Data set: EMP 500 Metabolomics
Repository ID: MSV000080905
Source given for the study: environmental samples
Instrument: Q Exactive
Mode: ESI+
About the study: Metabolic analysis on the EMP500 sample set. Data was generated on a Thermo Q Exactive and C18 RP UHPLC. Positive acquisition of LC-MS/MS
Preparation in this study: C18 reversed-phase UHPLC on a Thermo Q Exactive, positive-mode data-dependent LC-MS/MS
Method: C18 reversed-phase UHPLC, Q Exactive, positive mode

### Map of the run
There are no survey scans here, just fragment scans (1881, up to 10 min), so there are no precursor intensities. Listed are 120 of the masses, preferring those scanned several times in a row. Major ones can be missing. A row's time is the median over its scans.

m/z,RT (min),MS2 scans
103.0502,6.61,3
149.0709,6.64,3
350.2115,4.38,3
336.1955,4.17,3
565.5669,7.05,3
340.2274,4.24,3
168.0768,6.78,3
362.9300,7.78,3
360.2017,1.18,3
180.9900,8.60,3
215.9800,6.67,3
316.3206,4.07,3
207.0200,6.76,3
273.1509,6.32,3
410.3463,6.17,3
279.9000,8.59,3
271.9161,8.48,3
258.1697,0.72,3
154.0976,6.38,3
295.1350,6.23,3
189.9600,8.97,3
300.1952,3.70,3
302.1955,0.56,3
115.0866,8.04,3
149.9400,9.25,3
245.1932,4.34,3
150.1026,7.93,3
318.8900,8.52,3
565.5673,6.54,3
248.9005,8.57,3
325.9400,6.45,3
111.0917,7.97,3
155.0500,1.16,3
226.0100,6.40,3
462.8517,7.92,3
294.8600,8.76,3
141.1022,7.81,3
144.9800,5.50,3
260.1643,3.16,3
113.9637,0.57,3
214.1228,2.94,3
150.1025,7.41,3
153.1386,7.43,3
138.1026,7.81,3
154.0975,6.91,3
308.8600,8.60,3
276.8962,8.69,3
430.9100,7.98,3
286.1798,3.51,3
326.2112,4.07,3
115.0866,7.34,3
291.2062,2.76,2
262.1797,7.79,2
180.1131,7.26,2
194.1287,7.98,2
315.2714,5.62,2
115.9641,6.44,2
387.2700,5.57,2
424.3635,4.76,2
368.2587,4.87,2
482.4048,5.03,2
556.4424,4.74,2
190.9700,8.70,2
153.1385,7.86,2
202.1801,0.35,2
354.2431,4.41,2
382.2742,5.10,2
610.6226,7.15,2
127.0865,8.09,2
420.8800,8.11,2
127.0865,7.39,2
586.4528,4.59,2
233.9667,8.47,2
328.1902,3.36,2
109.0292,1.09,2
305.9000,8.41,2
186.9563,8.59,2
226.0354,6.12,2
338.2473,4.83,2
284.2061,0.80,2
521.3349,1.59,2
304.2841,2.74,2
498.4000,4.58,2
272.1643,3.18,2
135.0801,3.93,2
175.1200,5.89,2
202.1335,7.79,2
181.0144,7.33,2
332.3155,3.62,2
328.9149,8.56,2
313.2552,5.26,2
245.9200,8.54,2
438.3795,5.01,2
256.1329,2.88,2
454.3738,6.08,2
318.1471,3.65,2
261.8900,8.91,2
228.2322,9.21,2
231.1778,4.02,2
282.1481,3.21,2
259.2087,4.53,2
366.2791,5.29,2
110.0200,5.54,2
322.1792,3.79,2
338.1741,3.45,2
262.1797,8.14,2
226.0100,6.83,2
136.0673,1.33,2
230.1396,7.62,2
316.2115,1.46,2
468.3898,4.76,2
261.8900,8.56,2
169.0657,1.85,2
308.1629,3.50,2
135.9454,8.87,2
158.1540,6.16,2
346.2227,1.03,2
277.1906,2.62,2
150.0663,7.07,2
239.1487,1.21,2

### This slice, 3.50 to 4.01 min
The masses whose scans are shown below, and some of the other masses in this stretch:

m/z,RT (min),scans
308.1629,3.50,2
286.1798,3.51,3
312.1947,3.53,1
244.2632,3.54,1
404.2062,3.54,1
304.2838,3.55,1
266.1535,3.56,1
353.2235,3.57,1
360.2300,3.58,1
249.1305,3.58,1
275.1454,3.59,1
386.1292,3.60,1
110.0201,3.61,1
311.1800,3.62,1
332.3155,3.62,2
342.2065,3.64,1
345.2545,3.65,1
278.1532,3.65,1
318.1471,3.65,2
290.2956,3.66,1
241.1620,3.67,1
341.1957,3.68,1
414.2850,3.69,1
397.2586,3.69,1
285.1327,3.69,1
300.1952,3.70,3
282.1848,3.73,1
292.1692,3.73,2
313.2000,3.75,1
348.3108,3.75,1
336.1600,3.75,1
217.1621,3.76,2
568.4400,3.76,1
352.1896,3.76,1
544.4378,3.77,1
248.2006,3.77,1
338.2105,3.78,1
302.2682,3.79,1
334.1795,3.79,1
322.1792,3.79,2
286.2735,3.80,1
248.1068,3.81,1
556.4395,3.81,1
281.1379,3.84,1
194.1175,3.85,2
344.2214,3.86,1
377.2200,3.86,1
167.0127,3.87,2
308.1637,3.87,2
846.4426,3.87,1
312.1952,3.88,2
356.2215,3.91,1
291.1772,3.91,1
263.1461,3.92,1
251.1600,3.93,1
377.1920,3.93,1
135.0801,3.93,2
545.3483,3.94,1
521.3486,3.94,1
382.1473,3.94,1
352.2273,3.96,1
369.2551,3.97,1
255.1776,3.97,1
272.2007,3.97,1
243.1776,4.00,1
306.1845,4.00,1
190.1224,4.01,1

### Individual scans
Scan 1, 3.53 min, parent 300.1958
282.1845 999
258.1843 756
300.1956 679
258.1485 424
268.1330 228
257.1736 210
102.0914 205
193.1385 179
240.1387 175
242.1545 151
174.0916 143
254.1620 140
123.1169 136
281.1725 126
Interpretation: Composition C19H26NO2+; not identified further.

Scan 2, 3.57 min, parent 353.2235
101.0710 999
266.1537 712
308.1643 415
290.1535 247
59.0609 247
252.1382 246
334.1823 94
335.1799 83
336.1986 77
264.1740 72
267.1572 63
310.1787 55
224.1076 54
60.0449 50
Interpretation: Low-mass fragments fit 101.0710 C4H9N2O+, 60.0449 C2H6NO+, 59.0609 C2H7N2+. Tentative formulas, best first: C22H29N2O2+ 0.74. The first would be C22H28N2O2 as [M+H]+. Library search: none.

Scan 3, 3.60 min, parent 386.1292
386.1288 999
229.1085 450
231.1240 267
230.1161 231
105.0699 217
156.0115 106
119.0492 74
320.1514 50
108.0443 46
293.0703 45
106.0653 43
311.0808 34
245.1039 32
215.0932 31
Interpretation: Ion C18H20N5O3S+, likely [M+H]+ of C18H19N5O3S; structure open.

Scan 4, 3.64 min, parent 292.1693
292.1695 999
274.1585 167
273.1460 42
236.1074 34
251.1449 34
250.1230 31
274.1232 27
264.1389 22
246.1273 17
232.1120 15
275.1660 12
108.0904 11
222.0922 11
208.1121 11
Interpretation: Ion C20H22NO+, likely [M+H]+ of C20H21NO; structure open.
Chance of each structure for C20H21NO [M+H]+: 17% Butinoline, OC(C#CCN1CCCC1)(c1ccccc1)c1ccccc1; 9% CC1(C)CC(=O)c2cc3c(nc2C1)-c1ccccc1CCC3; 74% none of these

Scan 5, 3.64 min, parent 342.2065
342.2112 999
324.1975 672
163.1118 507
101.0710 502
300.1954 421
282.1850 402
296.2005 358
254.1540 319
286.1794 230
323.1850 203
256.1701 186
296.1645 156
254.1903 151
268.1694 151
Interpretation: Neutral losses: H2O to 324.1975, C2H2O to 300.1954, CH2O2 to 296.2005, C2H4O2 to 282.1850. Low-mass fragments fit 101.0710 C4H9N2O+. Formula: undetermined. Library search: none.

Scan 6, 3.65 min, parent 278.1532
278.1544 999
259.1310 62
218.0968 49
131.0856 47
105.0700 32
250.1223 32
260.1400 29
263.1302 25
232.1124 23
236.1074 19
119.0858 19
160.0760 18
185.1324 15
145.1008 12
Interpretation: Neutral losses: C2H4 to 250.1223, C3H6 to 236.1074, C2H6O to 232.1124. Best ion formula, uncertain: C19H20NO+.

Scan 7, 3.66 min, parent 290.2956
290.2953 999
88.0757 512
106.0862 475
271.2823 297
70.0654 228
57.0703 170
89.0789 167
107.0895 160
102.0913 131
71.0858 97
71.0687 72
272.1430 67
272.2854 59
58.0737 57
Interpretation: Low-mass fragments fit 88.0757 C4H10NO+, 71.0858 C5H11+, 70.0654 C4H8N+, 57.0703 C4H9+. Formula: undetermined. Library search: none.

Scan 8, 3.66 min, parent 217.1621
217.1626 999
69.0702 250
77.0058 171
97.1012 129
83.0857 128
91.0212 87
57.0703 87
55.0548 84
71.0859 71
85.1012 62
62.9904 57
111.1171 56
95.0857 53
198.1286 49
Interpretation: Ion C12H25OS+, likely [M+H]+ of C12H24OS; structure open.
Chance of each structure for C12H24OS [M+H]+: 10% CCCCCCCCCCCC=S=O (in silico); 90% none of these

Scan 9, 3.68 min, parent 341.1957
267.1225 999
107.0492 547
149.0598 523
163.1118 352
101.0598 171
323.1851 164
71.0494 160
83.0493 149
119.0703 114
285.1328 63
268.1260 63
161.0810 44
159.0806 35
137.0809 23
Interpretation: Composition C18H29O6+; not identified further.

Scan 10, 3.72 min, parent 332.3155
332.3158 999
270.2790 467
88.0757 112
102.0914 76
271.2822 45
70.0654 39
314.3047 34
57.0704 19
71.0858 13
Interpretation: Ion C19H42NO3+, likely [M+H]+ of C19H41NO3; structure open.
Chance of each structure for C19H41NO3 [M+H]+: 20% CCCCCCCCCCCCCN(CCO)CCOCCO (in silico); 80% none of these

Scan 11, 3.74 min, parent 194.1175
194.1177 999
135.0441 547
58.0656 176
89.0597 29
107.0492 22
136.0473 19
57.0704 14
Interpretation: Neutral losses: C3H9N to 135.0441. Ion C11H16NO2+, likely [M]+ of C11H16NO2; structure open.
Chance of each structure for C11H16NO2 [M]+: 57% (4-carboxyphenyl)methyl-trimethylazanium, C[N+](C)(C)Cc1ccc(C(=O)O)cc1; 6% (3-carboxyphenyl)methyl-trimethylazanium, C[N+](C)(C)Cc1cccc(C(=O)O)c1; 37% none of these

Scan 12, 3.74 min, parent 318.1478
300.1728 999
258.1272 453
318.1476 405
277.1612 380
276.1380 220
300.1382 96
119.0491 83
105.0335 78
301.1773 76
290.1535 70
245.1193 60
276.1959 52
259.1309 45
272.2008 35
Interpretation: Neutral losses: C2H2O to 276.1380, C2H4O2 to 258.1272. Formula: undetermined. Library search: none.

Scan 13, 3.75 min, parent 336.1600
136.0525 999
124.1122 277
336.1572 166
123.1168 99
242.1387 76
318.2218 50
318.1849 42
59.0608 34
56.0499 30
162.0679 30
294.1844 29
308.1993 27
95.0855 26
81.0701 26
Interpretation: Ion C21H22NO3+; neutral C21H21NO3, RDBE 12; structure open.

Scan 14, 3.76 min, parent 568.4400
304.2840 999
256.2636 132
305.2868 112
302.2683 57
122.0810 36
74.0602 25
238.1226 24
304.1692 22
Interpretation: Tentative formulas, best first: C29H62NO9+ 0.33. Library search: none.

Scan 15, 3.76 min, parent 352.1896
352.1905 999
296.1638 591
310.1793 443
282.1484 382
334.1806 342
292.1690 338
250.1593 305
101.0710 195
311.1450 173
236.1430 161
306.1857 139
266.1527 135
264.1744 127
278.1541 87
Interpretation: Neutral losses: H2O to 334.1806, C2H2O to 310.1793, CH2O2 to 306.1857, C2H4O2 to 292.1690. Best ion formula, uncertain: C22H26NO3+. This scan alone may not settle the call.

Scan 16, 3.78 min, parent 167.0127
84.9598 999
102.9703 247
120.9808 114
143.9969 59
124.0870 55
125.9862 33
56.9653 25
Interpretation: Probably not a sample metabolite as such: calcium adduct ion, CaC5H7N2O2+.

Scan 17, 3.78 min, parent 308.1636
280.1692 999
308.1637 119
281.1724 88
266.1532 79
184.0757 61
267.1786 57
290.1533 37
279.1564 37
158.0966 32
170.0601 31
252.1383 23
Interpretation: Neutral losses: CO to 280.1692. Tentative formulas, best first: C20H22NO2+ 0.88. The first would be C20H21NO2 as [M+H]+. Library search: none.

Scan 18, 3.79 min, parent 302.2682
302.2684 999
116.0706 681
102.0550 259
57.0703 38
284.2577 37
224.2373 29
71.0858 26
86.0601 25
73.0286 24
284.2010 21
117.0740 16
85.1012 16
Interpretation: Composition C17H36NO3+; not identified further.

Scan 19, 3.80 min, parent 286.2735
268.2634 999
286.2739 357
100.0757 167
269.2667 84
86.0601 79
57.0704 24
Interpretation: Ion C17H36NO2+, likely [M+H]+ of C17H35NO2; structure open.

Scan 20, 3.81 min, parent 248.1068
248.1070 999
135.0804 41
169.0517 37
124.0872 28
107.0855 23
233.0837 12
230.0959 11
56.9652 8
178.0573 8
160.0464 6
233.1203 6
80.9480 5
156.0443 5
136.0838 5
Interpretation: Neutral losses: H2O to 230.0959. Low-mass fragments fit 107.0855 C8H11+. Tentative formulas, best first: C9H18N3O3S+ 0.17. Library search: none.

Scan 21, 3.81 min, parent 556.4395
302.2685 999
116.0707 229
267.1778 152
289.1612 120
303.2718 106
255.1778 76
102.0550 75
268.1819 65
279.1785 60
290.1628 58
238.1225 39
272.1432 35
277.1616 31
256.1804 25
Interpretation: Low-mass fragments fit 116.0707 C5H10NO2+, 102.0550 C4H8NO2+. Tentative formulas, best first: C32H62NO4S+ 0.19. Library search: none.

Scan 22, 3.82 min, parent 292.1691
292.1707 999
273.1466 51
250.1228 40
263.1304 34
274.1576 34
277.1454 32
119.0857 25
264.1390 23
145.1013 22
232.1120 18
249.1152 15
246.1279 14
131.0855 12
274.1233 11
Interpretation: Neutral losses: H2O to 274.1576, C2H4 to 264.1390, C3H6 to 250.1228, C2H6O to 246.1279. Best ion formula, uncertain: C20H22NO+.

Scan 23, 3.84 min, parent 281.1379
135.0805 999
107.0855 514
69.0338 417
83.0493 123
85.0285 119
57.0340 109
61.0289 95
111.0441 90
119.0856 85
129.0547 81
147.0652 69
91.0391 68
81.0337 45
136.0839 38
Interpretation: Composition C15H21O5+; not identified further.
Chance of each structure for C15H22O6 [M+H-H2O]+: 27% Cc1ccc(C2OC(CO)C(O)C(C(O)CO)O2)cc1C; 9% Cc1ccc(C2OCC(O)C(C(O)C(O)CO)O2)cc1C; 7% Cc1ccc(C2OCC(O)C(C(O)C(O)CO)O2)c(C)c1; 57% none of these

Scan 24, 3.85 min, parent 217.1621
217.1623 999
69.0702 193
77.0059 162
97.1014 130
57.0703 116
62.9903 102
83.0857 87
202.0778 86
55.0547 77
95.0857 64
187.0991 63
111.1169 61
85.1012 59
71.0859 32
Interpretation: Ion C12H25OS+, likely [M+H]+ of C12H24OS; structure open.
Chance of each structure for C12H24OS [M+H]+: 10% CCCCCCCCCCCC=S=O (in silico); 90% none of these

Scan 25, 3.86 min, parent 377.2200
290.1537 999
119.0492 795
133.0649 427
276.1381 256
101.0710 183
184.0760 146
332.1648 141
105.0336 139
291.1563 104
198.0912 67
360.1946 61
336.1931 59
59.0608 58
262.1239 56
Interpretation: Best ion formula, uncertain: C22H30N2NaO2+. This ion alone may not settle the call.

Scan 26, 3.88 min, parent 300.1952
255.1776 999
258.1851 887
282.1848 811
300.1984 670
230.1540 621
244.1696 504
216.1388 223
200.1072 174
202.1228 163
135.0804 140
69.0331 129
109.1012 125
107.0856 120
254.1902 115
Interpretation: Neutral losses: H2O to 282.1848, C2H2O to 258.1851, CH2O2 to 254.1902. Low-mass fragments fit 109.1012 C8H13+, 107.0856 C8H11+. Formula: undetermined. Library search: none.

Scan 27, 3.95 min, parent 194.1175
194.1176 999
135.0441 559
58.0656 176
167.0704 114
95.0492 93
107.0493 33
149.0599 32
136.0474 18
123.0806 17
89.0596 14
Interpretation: Neutral losses: C3H9N to 135.0441. Ion C11H16NO2+, likely [M]+ of C11H16NO2; structure open.
Chance of each structure for C11H16NO2 [M]+: 57% (4-carboxyphenyl)methyl-trimethylazanium, C[N+](C)(C)Cc1ccc(C(=O)O)cc1; 6% (3-carboxyphenyl)methyl-trimethylazanium, C[N+](C)(C)Cc1cccc(C(=O)O)c1; 37% none of these

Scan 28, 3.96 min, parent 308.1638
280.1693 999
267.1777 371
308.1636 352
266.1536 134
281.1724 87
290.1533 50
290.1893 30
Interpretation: Composition C20H22NO2+; not identified further. May be an in-source fragment.

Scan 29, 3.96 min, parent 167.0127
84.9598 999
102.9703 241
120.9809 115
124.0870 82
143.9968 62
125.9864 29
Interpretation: Probably not a sample metabolite as such: calcium adduct ion, CaC5H7N2O2+.

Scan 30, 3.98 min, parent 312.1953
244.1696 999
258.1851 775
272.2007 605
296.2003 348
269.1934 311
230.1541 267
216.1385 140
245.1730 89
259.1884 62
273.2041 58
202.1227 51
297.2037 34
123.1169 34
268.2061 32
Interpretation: Best ion formula, uncertain: C20H26NO2+. This scan alone may not settle the call.

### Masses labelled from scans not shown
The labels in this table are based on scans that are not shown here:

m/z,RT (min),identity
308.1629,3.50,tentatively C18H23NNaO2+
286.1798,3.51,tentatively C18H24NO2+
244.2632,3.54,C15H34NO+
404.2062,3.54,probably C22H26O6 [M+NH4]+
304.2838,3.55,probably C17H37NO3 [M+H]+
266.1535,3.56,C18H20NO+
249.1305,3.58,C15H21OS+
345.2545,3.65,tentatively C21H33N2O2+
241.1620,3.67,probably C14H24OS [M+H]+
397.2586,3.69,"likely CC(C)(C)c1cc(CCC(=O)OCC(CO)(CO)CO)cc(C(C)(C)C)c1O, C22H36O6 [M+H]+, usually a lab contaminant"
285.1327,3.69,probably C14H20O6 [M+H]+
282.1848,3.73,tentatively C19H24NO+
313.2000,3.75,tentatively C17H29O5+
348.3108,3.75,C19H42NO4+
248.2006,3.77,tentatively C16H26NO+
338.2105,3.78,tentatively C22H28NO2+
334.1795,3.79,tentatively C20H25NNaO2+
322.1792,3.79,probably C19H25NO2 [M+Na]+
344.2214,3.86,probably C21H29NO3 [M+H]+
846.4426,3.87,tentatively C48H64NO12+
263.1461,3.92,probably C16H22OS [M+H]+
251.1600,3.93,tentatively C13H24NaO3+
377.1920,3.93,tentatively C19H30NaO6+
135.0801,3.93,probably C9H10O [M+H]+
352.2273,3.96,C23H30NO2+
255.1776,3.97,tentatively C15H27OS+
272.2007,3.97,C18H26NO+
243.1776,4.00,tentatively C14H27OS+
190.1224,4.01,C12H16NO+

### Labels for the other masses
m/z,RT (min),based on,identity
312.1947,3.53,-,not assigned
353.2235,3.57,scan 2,not assigned
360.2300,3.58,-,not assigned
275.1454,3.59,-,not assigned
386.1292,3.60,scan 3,probably C18H19N5O3S [M+H]+
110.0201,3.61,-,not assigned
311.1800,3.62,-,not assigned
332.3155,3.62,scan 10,probably C19H41NO3 [M+H]+
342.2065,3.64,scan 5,not assigned
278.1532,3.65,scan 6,tentatively C19H20NO+
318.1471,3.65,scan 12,not assigned
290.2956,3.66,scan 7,not assigned
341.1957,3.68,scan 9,C18H29O6+
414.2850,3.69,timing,"probably [M+NH4]+ of the molecule that gives 397.2586 (C22H36O6), usually a lab contaminant"
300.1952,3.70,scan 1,C19H26NO2+
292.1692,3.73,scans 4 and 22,probably C20H21NO [M+H]+
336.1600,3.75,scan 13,C21H22NO3+
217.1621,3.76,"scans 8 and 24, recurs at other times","probably C12H24OS [M+H]+ (perhaps background, or a peak's tail)"
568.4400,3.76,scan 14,not assigned
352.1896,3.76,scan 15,tentatively C22H26NO3+
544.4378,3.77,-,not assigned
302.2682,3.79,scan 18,C17H36NO3+
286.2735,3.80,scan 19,probably C17H35NO2 [M+H]+
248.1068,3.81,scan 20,not assigned
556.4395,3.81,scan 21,not assigned
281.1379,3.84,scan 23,C15H21O5+
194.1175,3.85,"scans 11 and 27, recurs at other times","probably C11H16NO2 [M]+ (perhaps background, or a peak's tail)"
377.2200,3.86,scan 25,tentatively C22H30N2NaO2+
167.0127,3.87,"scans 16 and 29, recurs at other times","probably a calcium adduct ion (perhaps background, or a peak's tail)"
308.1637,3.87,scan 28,probably C20H22NO2+
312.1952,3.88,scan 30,tentatively C20H26NO2+
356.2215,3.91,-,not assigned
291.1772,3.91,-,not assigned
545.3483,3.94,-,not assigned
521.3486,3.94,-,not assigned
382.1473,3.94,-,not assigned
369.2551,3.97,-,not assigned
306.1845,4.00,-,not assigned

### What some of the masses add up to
- At 3.69 min, 2 masses probably come from one molecule, likely CC(C)(C)c1cc(CCC(=O)OCC(CO)(CO)CO)cc(C(C)(C)C)c1O (C22H36O6), usually a lab contaminant: 397.2586 [M+H]+ and 414.2850 [M+NH4]+.